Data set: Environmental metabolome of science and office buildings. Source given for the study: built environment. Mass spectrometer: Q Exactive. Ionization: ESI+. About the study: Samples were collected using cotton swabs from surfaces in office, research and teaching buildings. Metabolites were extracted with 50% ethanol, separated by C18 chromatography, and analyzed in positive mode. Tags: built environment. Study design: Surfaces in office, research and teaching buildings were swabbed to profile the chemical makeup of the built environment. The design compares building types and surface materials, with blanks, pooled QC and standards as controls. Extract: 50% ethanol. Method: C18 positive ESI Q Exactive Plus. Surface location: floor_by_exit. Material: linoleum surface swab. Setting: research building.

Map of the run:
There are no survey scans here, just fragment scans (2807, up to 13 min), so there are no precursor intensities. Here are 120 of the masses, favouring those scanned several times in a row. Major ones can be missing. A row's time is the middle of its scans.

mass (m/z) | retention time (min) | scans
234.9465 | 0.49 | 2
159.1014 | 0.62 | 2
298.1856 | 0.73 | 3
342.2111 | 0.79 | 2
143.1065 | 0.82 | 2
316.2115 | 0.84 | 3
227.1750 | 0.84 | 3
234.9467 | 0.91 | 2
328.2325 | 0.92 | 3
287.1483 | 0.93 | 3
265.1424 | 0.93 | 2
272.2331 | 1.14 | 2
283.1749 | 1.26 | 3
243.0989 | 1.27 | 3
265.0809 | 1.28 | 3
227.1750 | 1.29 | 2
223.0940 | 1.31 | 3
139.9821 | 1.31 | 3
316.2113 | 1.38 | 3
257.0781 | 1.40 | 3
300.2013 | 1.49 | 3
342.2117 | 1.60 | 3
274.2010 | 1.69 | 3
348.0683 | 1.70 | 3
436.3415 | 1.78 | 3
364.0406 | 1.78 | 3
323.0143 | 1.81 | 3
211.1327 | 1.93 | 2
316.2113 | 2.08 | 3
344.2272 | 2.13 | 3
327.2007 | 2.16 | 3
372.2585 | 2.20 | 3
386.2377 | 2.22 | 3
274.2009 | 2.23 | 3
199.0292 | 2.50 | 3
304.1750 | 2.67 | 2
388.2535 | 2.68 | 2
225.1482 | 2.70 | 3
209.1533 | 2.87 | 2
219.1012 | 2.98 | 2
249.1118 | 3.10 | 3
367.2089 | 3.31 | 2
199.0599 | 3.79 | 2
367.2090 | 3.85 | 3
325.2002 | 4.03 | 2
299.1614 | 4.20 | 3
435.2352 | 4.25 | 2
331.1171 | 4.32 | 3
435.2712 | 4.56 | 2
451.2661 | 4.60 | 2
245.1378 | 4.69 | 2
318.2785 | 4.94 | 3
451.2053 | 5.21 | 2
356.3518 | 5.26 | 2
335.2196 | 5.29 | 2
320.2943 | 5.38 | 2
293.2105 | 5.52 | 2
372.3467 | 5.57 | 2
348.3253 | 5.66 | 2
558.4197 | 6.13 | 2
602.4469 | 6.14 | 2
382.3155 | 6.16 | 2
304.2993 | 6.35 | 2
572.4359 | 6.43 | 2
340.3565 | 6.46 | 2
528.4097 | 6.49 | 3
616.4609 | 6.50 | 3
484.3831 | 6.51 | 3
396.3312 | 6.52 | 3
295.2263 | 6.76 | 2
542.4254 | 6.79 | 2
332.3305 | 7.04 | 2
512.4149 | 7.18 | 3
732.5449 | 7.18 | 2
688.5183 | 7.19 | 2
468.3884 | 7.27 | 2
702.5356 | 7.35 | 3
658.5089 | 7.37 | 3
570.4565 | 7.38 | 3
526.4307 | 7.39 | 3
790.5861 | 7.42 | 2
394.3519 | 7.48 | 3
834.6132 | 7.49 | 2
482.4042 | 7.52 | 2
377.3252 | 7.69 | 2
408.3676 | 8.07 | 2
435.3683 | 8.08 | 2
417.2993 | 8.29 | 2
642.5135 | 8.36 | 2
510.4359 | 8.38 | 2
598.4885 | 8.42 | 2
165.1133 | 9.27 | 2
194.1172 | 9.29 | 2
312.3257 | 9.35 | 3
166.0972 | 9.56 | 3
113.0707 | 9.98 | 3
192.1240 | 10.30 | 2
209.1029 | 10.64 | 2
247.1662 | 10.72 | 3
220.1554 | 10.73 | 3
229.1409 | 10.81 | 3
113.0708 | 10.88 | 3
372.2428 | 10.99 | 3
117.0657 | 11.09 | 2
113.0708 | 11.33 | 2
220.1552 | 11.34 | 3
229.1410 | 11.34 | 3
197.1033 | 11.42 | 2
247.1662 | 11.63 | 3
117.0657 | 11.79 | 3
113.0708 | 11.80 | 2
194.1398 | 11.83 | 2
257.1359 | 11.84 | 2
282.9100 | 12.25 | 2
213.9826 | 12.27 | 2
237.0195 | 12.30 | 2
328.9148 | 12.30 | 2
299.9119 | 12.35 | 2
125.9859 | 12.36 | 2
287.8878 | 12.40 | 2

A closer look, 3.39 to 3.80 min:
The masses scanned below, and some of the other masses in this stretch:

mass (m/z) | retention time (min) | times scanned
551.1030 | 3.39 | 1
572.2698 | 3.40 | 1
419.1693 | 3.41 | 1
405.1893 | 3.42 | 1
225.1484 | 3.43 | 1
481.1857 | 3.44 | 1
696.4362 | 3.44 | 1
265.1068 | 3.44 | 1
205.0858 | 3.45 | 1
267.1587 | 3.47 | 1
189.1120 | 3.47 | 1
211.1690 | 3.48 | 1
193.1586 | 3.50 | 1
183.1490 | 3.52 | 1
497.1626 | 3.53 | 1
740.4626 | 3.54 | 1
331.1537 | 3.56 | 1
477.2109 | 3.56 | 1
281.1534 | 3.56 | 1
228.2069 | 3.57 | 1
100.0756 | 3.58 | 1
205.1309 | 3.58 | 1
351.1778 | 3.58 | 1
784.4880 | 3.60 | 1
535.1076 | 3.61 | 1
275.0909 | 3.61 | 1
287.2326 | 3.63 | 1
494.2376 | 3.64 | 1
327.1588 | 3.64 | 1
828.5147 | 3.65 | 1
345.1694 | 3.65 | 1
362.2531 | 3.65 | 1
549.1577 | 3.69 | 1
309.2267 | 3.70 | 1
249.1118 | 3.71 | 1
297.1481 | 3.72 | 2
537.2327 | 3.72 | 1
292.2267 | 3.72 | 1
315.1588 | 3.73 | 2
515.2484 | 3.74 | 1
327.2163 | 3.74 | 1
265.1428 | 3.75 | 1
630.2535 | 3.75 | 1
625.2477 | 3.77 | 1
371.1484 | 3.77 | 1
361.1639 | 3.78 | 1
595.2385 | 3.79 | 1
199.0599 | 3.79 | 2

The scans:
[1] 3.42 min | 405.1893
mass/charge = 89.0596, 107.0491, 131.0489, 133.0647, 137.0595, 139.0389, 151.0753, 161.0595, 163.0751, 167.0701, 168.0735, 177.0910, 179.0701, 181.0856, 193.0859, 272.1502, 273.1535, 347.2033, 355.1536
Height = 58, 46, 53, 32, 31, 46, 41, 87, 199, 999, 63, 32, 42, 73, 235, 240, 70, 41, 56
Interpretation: The ion is C22H29O7+.
Annotated peaks:
- 89.0596 C4H9O2+
- 107.0491 C7H7O+
- 131.0489 C9H7O+
- 139.0389 C7H7O3+
- 151.0753 C9H11O2+
- 161.0595 C10H9O2+
- 163.0751 C10H11O2+
- 167.0701 C9H11O3+
- 179.0701 C10H11O3+
- 181.0856 C10H13O3+
- 193.0859 C11H13O3+
- 355.1536 C21H23O5+

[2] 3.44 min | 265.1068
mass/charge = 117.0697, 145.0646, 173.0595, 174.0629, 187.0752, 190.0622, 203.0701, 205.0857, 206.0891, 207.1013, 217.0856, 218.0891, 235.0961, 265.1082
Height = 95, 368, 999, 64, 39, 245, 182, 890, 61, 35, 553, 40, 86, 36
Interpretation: The ion is C14H17O5+.
Annotated peaks:
- 117.0697 C9H9+
- 145.0646 C10H9O+
- 173.0595 C11H9O2+ (loss of C3H8O3)
- 190.0622 C11H10O3+•
- 203.0701 C12H11O3+ (loss of C2H6O2)
- 205.0857 C12H13O3+ (loss of C2H4O2)
- 217.0856 C13H13O3+ (loss of CH4O2)
- 235.0961 C13H15O4+ (loss of CH2O)
- 265.1082 C14H17O5+ (precursor)

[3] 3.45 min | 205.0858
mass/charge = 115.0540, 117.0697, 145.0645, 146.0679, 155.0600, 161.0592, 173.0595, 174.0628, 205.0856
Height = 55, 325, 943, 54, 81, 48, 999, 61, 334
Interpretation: Level 3: related to the [M+H-H2O]+ ion of Sinapyl alcohol, COc1cc(C=CCO)cc(OC)c1O, with +C (+12.0000 Da). Ion formula C12H13O3+.
Annotated peaks:
- 115.0540 C9H7+ (loss of C3H6O3)
- 117.0697 C9H9+ (loss of C3H4O3)
- 145.0645 C10H9O+ (loss of C2H4O2)
- 161.0592 C10H9O2+ (loss of C2H4O)
- 173.0595 C11H9O2+ (loss of CH4O)
- 205.0856 C12H13O3+ (precursor)

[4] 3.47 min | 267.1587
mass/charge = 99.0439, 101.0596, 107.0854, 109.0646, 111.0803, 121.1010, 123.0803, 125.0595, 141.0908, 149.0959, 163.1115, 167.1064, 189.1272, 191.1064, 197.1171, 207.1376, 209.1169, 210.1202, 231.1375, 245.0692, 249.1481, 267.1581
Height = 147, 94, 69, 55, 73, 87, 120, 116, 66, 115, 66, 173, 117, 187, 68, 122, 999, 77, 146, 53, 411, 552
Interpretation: The ion is C15H23O4+.
Annotated peaks:
- 99.0439 C5H7O2+
- 101.0596 C5H9O2+
- 107.0854 C8H11+
- 109.0646 C7H9O+
- 111.0803 C7H11O+
- 121.1010 C9H13+
- 123.0803 C8H11O+
- 125.0595 C7H9O2+
- 141.0908 C8H13O2+
- 149.0959 C10H13O+
- 163.1115 C11H15O+
- 167.1064 C10H15O2+
- 189.1272 C13H17O+ (loss of C2H6O3)
- 191.1064 C12H15O2+ (loss of C3H8O2)
- 197.1171 C11H17O3+ (loss of C4H6O)
- 207.1376 C13H19O2+ (loss of C2H4O2)
- 209.1169 C12H17O3+ (loss of C3H6O)
- 231.1375 C15H19O2+ (loss of 2 H2O)
- 249.1481 C15H21O3+ (loss of H2O)
- 267.1581 C15H23O4+ (precursor)

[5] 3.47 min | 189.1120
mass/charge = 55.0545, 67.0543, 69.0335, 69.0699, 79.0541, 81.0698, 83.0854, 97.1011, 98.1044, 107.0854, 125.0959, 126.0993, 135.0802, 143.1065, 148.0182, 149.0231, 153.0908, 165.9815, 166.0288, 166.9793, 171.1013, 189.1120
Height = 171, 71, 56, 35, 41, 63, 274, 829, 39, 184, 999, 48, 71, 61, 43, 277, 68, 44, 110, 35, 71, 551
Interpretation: Putatively Azelaic acid (C9H16O4, [M+H]+): O=C(O)CCCCCCCC(=O)O In shorthand, FA 9:1;O2. No standard was run, so an isomer is possible. (Lipids and lipid-like molecules / Fatty Acyls).
Annotated peaks:
- 55.0545 C4H7+
- 67.0543 C5H7+
- 69.0335 C4H5O+
- 69.0699 C5H9+
- 79.0541 C6H7+
- 81.0698 C6H9+
- 83.0854 C6H11+
- 97.1011 C7H13+ (loss of C2H4O4)
- 107.0854 C8H11+
- 125.0959 C8H13O+ (loss of CH2O2 + H2O)
- 135.0802 C9H11O+ (loss of 3 H2O)
- 143.1065 C8H15O2+ (loss of CH2O2)
- 153.0908 C9H13O2+ (loss of 2 H2O)
- 171.1013 C9H15O3+ (loss of H2O)
- 189.1120 C9H17O4+ (precursor)

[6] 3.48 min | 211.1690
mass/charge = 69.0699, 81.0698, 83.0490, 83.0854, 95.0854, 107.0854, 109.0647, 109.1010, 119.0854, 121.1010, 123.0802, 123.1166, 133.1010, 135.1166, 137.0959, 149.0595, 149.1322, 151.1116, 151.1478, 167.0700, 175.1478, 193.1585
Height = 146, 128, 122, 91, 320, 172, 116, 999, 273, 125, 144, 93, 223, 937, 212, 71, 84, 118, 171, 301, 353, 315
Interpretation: The ion is C13H23O2+.
Annotated peaks:
- 69.0699 C5H9+
- 81.0698 C6H9+
- 83.0490 C5H7O+
- 83.0854 C6H11+
- 95.0854 C7H11+
- 107.0854 C8H11+
- 109.0647 C7H9O+
- 109.1010 C8H13+
- 121.1010 C9H13+ (loss of C4H10O2)
- 123.0802 C8H11O+ (loss of C5H12O)
- 123.1166 C9H15+ (loss of C4H8O2)
- 133.1010 C10H13+
- 135.1166 C10H15+ (loss of C3H8O2)
- 137.0959 C9H13O+ (loss of C4H10O)
- 149.1322 C11H17+ (loss of C2H6O2)
- 151.1116 C10H15O+ (loss of C3H8O)
- 151.1478 C11H19+ (loss of C2H4O2)
- 175.1478 C13H19+ (loss of 2 H2O)
- 193.1585 C13H21O+ (loss of H2O)

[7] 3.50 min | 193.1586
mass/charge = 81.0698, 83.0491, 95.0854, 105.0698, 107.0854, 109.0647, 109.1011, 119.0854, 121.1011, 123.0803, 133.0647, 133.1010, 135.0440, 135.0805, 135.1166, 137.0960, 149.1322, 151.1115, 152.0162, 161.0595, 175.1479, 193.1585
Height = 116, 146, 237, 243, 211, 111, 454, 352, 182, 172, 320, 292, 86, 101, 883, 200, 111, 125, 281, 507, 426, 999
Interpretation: The ion is C13H21O+.
Structure candidates for C13H20O [M+H]+, most likely first:
- Ionone, CC(=O)C=CC1C(C)=CCCC1(C)C, p=12%
- none of these, p=88%
Annotated peaks:
- 81.0698 C6H9+
- 83.0491 C5H7O+
- 95.0854 C7H11+ (loss of C6H10O)
- 105.0698 C8H9+ (loss of C5H12O)
- 107.0854 C8H11+ (loss of C5H10O)
- 109.0647 C7H9O+ (loss of C6H12)
- 109.1011 C8H13+ (loss of C5H8O)
- 119.0854 C9H11+ (loss of C4H10O)
- 121.1011 C9H13+ (loss of C4H8O)
- 123.0803 C8H11O+ (loss of C5H10)
- 133.1010 C10H13+ (loss of C3H8O)
- 135.0805 C9H11O+ (loss of C4H10)
- 135.1166 C10H15+ (loss of C3H6O)
- 137.0960 C9H13O+ (loss of C4H8)
- 149.1322 C11H17+ (loss of C2H4O)
- 151.1115 C10H15O+ (loss of C3H6)
- 175.1479 C13H19+ (loss of H2O)
- 193.1585 C13H21O+ (precursor)

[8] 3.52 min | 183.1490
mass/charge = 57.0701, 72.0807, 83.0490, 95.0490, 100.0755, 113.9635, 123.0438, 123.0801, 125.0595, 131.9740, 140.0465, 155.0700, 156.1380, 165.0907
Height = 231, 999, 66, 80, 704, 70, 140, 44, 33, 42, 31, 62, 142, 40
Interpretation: The ion is C10H19N2O+.
Annotated peaks:
- 57.0701 C4H9+
- 72.0807 C4H10N+
- 83.0490 C5H7O+
- 95.0490 C6H7O+ (loss of C4H12N2)
- 100.0755 C5H10NO+ (loss of C5H9N)
- 123.0801 C8H11O+ (loss of C2H8N2)
- 156.1380 C9H18NO+ (loss of HCN)

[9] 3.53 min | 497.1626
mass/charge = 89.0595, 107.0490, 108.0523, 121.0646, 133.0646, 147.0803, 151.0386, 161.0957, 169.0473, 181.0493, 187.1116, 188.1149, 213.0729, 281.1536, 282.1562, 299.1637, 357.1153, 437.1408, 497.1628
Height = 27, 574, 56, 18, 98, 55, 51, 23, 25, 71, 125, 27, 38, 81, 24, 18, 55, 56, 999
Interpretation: Ion C21H30NaO12+, likely [M+Na]+ of C21H30O12; structure open.
Annotated peaks:
- 89.0595 C4H9O2+
- 107.0490 C7H7O+
- 133.0646 C9H9O+
- 147.0803 C10H11O+
- 151.0386 C8H7O3+
- 161.0957 C11H13O+
- 169.0473 C6H10NaO4+
- 181.0493 C9H9O4+
- 187.1116 C13H15O+
- 213.0729 C8H14NaO5+
- 281.1536 C19H21O2+
- 357.1153 C14H22NaO9+
- 437.1408 C19H26NaO10+ (loss of C2H4O2)
- 497.1628 C21H30NaO12+ (precursor)

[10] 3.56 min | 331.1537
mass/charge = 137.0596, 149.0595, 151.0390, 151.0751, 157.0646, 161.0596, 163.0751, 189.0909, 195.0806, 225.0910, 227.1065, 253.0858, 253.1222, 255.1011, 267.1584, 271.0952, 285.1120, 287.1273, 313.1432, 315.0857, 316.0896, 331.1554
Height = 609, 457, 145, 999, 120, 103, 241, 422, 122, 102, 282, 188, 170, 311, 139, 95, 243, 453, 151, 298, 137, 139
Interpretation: The ion is C19H23O5+.
Annotated peaks:
- 137.0596 C8H9O2+
- 149.0595 C9H9O2+
- 151.0390 C8H7O3+
- 151.0751 C9H11O2+
- 157.0646 C11H9O+
- 161.0596 C10H9O2+
- 163.0751 C10H11O2+
- 189.0909 C12H13O2+
- 195.0806 C14H11O+
- 225.0910 C15H13O2+
- 227.1065 C15H15O2+
- 253.0858 C16H13O3+
- 253.1222 C17H17O2+ (loss of C2H6O3)
- 255.1011 C16H15O3+ (loss of C3H8O2)
- 271.0952 C16H15O4+ (loss of C3H8O)
- 285.1120 C17H17O4+ (loss of C2H6O)
- 287.1273 C17H19O4+ (loss of C2H4O)
- 313.1432 C19H21O4+ (loss of H2O)
- 331.1554 C19H23O5+ (precursor)

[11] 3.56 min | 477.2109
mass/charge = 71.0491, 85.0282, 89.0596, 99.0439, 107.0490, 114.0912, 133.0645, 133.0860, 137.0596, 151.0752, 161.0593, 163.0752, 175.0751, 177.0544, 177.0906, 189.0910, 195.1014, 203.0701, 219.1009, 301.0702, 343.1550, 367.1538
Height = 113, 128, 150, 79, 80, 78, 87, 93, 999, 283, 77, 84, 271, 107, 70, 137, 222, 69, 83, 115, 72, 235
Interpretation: Ion C25H33O9+, likely [M+H]+ of C25H32O9; structure open.
Annotated peaks:
- 71.0491 C4H7O+
- 85.0282 C4H5O2+
- 89.0596 C4H9O2+
- 99.0439 C5H7O2+
- 107.0490 C7H7O+
- 133.0645 C9H9O+
- 133.0860 C6H13O3+
- 137.0596 C8H9O2+
- 151.0752 C9H11O2+
- 161.0593 C10H9O2+
- 163.0752 C10H11O2+
- 175.0751 C11H11O2+
- 177.0544 C10H9O3+
- 177.0906 C11H13O2+
- 189.0910 C12H13O2+
- 195.1014 C11H15O3+
- 203.0701 C12H11O3+
- 219.1009 C13H15O3+
- 301.0702 C16H13O6+
- 367.1538 C22H23O5+

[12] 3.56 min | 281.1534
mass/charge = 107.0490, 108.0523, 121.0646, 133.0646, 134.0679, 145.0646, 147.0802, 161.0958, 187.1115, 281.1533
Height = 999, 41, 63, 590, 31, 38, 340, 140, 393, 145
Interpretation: The ion is C19H21O2+.
Annotated peaks:
- 107.0490 C7H7O+
- 121.0646 C8H9O+
- 133.0646 C9H9O+
- 147.0802 C10H11O+
- 161.0958 C11H13O+
- 187.1115 C13H15O+ (loss of C6H6O)
- 281.1533 C19H21O2+ (precursor)

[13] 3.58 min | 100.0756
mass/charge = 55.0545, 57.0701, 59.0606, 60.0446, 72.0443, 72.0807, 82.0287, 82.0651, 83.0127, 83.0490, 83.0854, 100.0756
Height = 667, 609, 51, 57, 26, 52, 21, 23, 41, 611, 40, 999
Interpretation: The ion is C5H10NO+.
Annotated peaks:
- 55.0545 C4H7+ (loss of CH3NO)
- 57.0701 C4H9+ (loss of HNCO)
- 60.0446 C2H6NO+ (loss of C3H4)
- 72.0807 C4H10N+ (loss of CO)
- 83.0490 C5H7O+ (loss of NH3)
- 100.0756 C5H10NO+ (precursor)

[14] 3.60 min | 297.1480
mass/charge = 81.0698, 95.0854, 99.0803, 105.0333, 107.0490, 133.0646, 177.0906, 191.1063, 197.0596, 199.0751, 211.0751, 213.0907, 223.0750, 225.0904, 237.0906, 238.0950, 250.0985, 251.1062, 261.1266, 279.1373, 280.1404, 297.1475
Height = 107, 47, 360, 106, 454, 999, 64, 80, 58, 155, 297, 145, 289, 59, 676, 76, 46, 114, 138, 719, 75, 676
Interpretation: The ion is C19H21O3+.
Annotated peaks:
- 81.0698 C6H9+
- 95.0854 C7H11+
- 99.0803 C6H11O+
- 105.0333 C7H5O+
- 107.0490 C7H7O+
- 133.0646 C9H9O+
- 177.0906 C11H13O2+
- 191.1063 C12H15O2+
- 197.0596 C13H9O2+
- 199.0751 C13H11O2+ (loss of C6H10O)
- 211.0751 C14H11O2+ (loss of C5H10O)
- 213.0907 C14H13O2+ (loss of C5H8O)
- 223.0750 C15H11O2+ (loss of C4H10O)
- 225.0904 C15H13O2+ (loss of C4H8O)
- 237.0906 C16H13O2+ (loss of C3H8O)
- 251.1062 C17H15O2+ (loss of C2H6O)
- 261.1266 C19H17O+ (loss of 2 H2O)
- 279.1373 C19H19O2+ (loss of H2O)
- 297.1475 C19H21O3+ (precursor)

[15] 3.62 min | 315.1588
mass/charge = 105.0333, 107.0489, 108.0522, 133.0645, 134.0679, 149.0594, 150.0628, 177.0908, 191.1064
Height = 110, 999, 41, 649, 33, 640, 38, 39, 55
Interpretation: Formula C19H22O4, ion [M+H]+. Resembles Platyphyllonol (O=C(CCc1ccc(O)cc1)CC(O)CCc1ccc(O)cc1) but not peak for peak; possibly an isomer. The spectrum does not separate it from 1-(3,4-dihydroxyphenyl)-7-(4-hydroxyphenyl)heptan-3-one (O=C(CCCCc1ccc(O)cc1)CCc1ccc(O)c(O)c1). Class: Phenylpropanoids and polyketides > Diarylheptanoids.
Annotated peaks:
- 107.0489 C7H7O+
- 133.0645 C9H9O+

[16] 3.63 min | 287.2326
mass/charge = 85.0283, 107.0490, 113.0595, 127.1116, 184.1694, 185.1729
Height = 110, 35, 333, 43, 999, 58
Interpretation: The ion is C15H31N2O3+.
Structure candidates for C15H30N2O3 [M+H]+, most likely first:
- carboxymethyl-dimethyl-[3-(octanoylamino)propyl]azanium, CCCCCCCC(=O)NCCC[N+](C)(C)CC(=O)[O-], p=23%
- none of these, p=77%
Annotated peaks:
- 85.0283 C4H5O2+
- 113.0595 C6H9O2+
- 127.1116 C8H15O+
- 184.1694 C11H22NO+

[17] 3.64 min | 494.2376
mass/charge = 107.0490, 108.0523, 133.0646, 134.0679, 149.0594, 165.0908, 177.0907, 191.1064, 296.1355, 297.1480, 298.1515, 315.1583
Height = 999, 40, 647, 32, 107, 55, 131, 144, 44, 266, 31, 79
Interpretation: Putatively 1,7-bis(4-hydroxyphenyl)-5-[(2R,3R,4S,5S,6R)-3,4,5-trihydroxy-6-(hydroxymethyl)oxan-2-yl]oxyheptan-3-one (C25H32O9, [M+NH4]+): O=C(CCc1ccc(O)cc1)CC(CCc1ccc(O)cc1)OC1OC(CO)C(O)C(O)C1O Stereochemistry is not determined. Compound class: Phenylpropanoids and polyketides > Diarylheptanoids.
Annotated peaks:
- 107.0490 C7H7O+
- 133.0646 C9H9O+
- 149.0594 C9H9O2+
- 165.0908 C10H13O2+
- 177.0907 C11H13O2+
- 191.1064 C12H15O2+
- 297.1480 C19H21O3+
- 315.1583 C19H23O4+

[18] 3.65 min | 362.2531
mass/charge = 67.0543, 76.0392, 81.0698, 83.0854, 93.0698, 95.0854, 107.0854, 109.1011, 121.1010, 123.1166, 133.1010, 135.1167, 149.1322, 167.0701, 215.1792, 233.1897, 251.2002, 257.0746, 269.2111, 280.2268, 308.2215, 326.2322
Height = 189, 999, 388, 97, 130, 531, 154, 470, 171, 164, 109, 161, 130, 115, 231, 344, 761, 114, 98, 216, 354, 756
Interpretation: Ion C18H36NO6+, likely [M+H]+ of C18H35NO6; structure open. Class: Carboxylic acids and derivatives.
Structure candidates for C18H35NO6 [M+H]+, most likely first:
- O=C(O)CNC(=O)CCCCCCCC(O)C(O)CCCCCCO (in silico), p=16%
- none of these, p=84%
Annotated peaks:
- 67.0543 C5H7+
- 76.0392 C2H6NO2+
- 81.0698 C6H9+
- 83.0854 C6H11+
- 93.0698 C7H9+
- 95.0854 C7H11+
- 107.0854 C8H11+
- 109.1011 C8H13+
- 121.1010 C9H13+
- 123.1166 C9H15+
- 133.1010 C10H13+
- 135.1167 C10H15+
- 149.1322 C11H17+
- 167.0701 C9H11O3+
- 215.1792 C16H23+
- 233.1897 C16H25O+
- 251.2002 C16H27O2+
- 269.2111 C16H29O3+ (loss of C2H7NO3)
- 280.2268 C17H30NO2+
- 308.2215 C18H30NO3+ (loss of 3 H2O)
- 326.2322 C18H32NO4+ (loss of 2 H2O)

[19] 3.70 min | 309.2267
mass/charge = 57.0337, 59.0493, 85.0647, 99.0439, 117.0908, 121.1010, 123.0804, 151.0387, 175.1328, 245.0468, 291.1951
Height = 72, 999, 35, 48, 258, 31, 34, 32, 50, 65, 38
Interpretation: Ion C15H33O6+, likely [M+H]+ of C15H32O6; structure open.
Structure candidates for C15H32O6 [M+H]+, most likely first:
- PPG (5), CC(O)COC(C)COC(C)COC(C)COC(C)CO, p=12%
- none of these, p=88%
Annotated peaks:
- 57.0337 C3H5O+
- 59.0493 C3H7O+
- 99.0439 C5H7O2+
- 117.0908 C6H13O2+
- 175.1328 C9H19O3+

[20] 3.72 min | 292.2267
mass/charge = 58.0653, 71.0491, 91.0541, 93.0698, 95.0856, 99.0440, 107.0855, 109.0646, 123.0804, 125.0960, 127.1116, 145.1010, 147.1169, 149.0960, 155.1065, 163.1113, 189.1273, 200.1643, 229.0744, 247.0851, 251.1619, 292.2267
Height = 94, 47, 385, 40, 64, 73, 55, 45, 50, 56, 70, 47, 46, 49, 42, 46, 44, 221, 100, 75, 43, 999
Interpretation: Ion C18H30NO2+, likely [M]+ of C18H30NO2; structure open.
Structure candidates for C18H30NO2 [M]+, most likely first:
- C[N+](C)(CCCCCCCCC(=O)O)Cc1ccccc1 (in silico), p=19%
- none of these, p=81%
Annotated peaks:
- 58.0653 C3H8N+
- 71.0491 C4H7O+
- 91.0541 C7H7+
- 93.0698 C7H9+
- 95.0856 C7H11+
- 99.0440 C5H7O2+
- 107.0855 C8H11+
- 109.0646 C7H9O+
- 123.0804 C8H11O+
- 125.0960 C8H13O+
- 127.1116 C8H15O+
- 145.1010 C11H13+
- 147.1169 C11H15+
- 149.0960 C10H13O+
- 155.1065 C9H15O2+
- 163.1113 C11H15O+
- 189.1273 C13H17O+
- 200.1643 C11H22NO2+ (loss of C7H8)
- 292.2267 C18H30NO2+ (precursor)

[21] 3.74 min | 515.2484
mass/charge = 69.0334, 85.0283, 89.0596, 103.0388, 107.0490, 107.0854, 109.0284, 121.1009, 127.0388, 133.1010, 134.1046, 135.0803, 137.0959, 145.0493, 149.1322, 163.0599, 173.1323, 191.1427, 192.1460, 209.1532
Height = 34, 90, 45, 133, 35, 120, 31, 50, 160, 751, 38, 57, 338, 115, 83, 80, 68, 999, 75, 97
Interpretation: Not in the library, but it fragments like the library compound (CC1=C(C=CC(C)OC2OC(CO)C(O)C(O)C2OC2OCC(O)(CO)C2O)C(C)(C)CC(=O)C1) offset by +12.0000 = +C. So [M+H]+ of C25H38O11. Treat the relationship as a lead only.
Annotated peaks:
- 85.0283 C4H5O2+
- 107.0490 C7H7O+
- 107.0854 C8H11+
- 109.0284 C6H5O2+
- 121.1009 C9H13+
- 133.1010 C10H13+
- 135.0803 C9H11O+
- 137.0959 C9H13O+
- 145.0493 C6H9O4+
- 149.1322 C11H17+
- 173.1323 C13H17+
- 191.1427 C13H19O+
- 209.1532 C13H21O2+

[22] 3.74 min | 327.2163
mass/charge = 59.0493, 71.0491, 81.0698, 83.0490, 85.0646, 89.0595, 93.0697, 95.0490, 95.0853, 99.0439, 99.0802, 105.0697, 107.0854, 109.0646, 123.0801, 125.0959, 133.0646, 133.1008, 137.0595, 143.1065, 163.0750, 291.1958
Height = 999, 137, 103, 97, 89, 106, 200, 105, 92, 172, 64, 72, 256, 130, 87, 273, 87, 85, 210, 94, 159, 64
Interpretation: Ion C18H31O5+, likely [M+H]+ of C18H30O5; structure open.
Annotated peaks:
- 59.0493 C3H7O+
- 71.0491 C4H7O+
- 81.0698 C6H9+
- 83.0490 C5H7O+
- 85.0646 C5H9O+
- 93.0697 C7H9+
- 95.0490 C6H7O+
- 95.0853 C7H11+
- 99.0439 C5H7O2+
- 99.0802 C6H11O+
- 105.0697 C8H9+
- 107.0854 C8H11+
- 109.0646 C7H9O+
- 123.0801 C8H11O+
- 125.0959 C8H13O+
- 133.0646 C9H9O+
- 133.1008 C10H13+
- 137.0595 C8H9O2+
- 143.1065 C8H15O2+
- 163.0750 C10H11O2+
- 291.1958 C18H27O3+ (loss of 2 H2O)

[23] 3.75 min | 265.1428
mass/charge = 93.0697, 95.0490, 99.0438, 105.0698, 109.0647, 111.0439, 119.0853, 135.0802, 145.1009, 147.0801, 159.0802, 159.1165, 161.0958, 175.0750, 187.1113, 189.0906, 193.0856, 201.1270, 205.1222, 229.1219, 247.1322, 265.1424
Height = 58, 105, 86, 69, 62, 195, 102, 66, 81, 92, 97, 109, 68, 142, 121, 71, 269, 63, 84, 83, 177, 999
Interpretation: The ion is C15H21O4+.
Annotated peaks:
- 93.0697 C7H9+
- 95.0490 C6H7O+
- 99.0438 C5H7O2+
- 105.0698 C8H9+
- 109.0647 C7H9O+
- 111.0439 C6H7O2+
- 119.0853 C9H11+
- 135.0802 C9H11O+
- 145.1009 C11H13+
- 147.0801 C10H11O+
- 159.0802 C11H11O+
- 159.1165 C12H15+
- 161.0958 C11H13O+
- 175.0750 C11H11O2+ (loss of C4H10O2)
- 187.1113 C13H15O+ (loss of C2H6O3)
- 189.0906 C12H13O2+ (loss of C3H8O2)
- 193.0856 C11H13O3+ (loss of C4H8O)
- 201.1270 C14H17O+ (loss of CH2O2 + H2O)
- 205.1222 C13H17O2+ (loss of C2H4O2)
- 229.1219 C15H17O2+ (loss of 2 H2O)
- 247.1322 C15H19O3+ (loss of H2O)
- 265.1424 C15H21O4+ (precursor)

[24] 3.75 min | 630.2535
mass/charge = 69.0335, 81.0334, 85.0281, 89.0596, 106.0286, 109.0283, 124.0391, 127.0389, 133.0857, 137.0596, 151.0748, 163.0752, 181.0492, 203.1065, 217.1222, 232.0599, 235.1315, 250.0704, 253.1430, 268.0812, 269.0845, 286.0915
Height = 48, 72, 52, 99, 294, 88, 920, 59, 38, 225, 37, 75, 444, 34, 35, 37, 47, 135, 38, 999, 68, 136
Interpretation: The ion is C32H40NO12+.
Annotated peaks:
- 69.0335 C4H5O+
- 81.0334 C5H5O+
- 85.0281 C4H5O2+
- 89.0596 C4H9O2+
- 106.0286 C6H4NO+
- 109.0283 C6H5O2+
- 124.0391 C6H6NO2+
- 127.0389 C6H7O3+
- 137.0596 C8H9O2+
- 163.0752 C10H11O2+
- 181.0492 C9H9O4+
- 250.0704 C12H12NO5+
- 268.0812 C12H14NO6+
- 286.0915 C12H16NO7+

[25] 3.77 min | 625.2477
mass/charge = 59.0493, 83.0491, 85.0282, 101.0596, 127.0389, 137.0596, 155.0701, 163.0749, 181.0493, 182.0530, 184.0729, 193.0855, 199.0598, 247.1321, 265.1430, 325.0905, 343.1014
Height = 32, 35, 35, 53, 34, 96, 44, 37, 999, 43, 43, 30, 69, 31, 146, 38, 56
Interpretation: Ion C30H41O14+, likely [M+H]+ of C30H40O14; structure open.
Structure candidates for C30H40O14 [M+H]+, most likely first:
- COc1cc(C(=O)OCC2OC(OC3CC4(C)COC(C)(C3)C4(O)C=CC(C)=CC(=O)O)C(O)C(O)C2O)cc(OC)c1O, p=22%
- none of these, p=78%
Annotated peaks:
- 101.0596 C5H9O2+
- 137.0596 C8H9O2+
- 155.0701 C8H11O3+
- 181.0493 C9H9O4+
- 199.0598 C9H11O5+
- 265.1430 C15H21O4+
- 343.1014 C15H19O9+

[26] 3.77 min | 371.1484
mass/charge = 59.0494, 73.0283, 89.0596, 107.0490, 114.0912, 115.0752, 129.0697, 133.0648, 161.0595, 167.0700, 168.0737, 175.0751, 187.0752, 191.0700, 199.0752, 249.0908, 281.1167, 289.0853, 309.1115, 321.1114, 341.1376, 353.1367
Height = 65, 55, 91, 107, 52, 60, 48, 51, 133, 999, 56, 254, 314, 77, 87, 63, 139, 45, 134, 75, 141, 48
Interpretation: Best ion formula, uncertain: C21H23O6+.
Annotated peaks:
- 59.0494 C3H7O+
- 73.0283 C3H5O2+
- 107.0490 C7H7O+
- 115.0752 C6H11O2+
- 129.0697 C10H9+
- 133.0648 C9H9O+
- 161.0595 C10H9O2+
- 167.0700 C9H11O3+
- 175.0751 C11H11O2+
- 187.0752 C12H11O2+
- 191.0700 C11H11O3+
- 199.0752 C13H11O2+
- 249.0908 C17H13O2+
- 281.1167 C18H17O3+ (loss of C3H6O3)
- 289.0853 C19H13O3+
- 309.1115 C19H17O4+ (loss of C2H6O2)
- 321.1114 C20H17O4+
- 341.1376 C20H21O5+ (loss of CH2O)
- 353.1367 C21H21O5+ (loss of H2O)

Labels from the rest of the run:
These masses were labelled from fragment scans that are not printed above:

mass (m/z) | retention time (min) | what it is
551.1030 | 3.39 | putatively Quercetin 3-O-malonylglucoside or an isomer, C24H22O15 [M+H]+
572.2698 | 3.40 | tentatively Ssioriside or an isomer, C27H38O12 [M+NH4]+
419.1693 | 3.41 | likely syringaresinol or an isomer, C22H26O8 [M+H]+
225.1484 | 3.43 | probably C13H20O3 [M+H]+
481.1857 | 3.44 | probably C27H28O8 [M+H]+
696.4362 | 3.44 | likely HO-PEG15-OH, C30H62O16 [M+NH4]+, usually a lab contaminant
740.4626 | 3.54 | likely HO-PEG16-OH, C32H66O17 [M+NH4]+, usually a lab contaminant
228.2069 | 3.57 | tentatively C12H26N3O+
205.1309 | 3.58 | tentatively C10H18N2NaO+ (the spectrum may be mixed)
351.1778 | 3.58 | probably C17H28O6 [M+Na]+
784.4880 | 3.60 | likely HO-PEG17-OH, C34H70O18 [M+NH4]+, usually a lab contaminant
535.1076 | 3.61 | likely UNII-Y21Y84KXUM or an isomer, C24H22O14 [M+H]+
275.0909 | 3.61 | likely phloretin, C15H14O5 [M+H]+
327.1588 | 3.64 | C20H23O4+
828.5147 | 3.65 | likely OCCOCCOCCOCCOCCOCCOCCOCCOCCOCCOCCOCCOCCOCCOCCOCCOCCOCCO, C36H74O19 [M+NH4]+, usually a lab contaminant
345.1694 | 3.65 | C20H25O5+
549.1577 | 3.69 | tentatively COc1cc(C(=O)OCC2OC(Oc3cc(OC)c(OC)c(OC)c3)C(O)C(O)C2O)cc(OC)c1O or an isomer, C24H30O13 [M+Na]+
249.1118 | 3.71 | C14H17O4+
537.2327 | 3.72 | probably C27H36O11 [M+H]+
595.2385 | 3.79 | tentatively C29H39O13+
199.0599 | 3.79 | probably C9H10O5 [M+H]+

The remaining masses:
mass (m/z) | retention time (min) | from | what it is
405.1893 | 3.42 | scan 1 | C22H29O7+
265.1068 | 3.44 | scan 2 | C14H17O5+
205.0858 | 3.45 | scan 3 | C12H13O3+
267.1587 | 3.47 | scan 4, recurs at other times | C15H23O4+ (perhaps background, or a peak's tail)
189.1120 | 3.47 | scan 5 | putatively Azelaic acid, C9H16O4 [M+H]+
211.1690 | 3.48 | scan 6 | C13H23O2+
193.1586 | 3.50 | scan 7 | C13H21O+
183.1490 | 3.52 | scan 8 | C10H19N2O+
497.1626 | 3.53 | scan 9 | probably C21H30O12 [M+Na]+
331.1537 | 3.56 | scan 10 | C19H23O5+
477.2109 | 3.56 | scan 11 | probably C25H32O9 [M+H]+
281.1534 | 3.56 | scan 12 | C19H21O2+
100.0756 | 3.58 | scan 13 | C5H10NO+
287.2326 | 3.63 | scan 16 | C15H31N2O3+
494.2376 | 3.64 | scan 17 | putatively 1,7-bis(4-hydroxyphenyl)-5-[(2R,3R,4S,5S,6R)-3,4,5-trihydroxy-6-(hydroxymethyl)oxan-2-yl]oxyheptan-3-one or an isomer, C25H32O9 [M+NH4]+
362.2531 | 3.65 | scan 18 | probably C18H35NO6 [M+H]+
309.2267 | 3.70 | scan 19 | probably C15H32O6 [M+H]+
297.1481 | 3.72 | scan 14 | C19H21O3+
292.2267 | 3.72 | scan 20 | probably C18H30NO2 [M]+
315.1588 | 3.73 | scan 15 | tentatively Platyphyllonol or an isomer, C19H22O4 [M+H]+
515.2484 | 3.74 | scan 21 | probably C25H38O11 [M+H]+
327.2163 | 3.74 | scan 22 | probably C18H30O5 [M+H]+
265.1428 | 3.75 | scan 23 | C15H21O4+
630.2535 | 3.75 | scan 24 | C32H40NO12+
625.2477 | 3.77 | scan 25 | probably C30H40O14 [M+H]+
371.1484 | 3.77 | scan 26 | tentatively C21H23O6+
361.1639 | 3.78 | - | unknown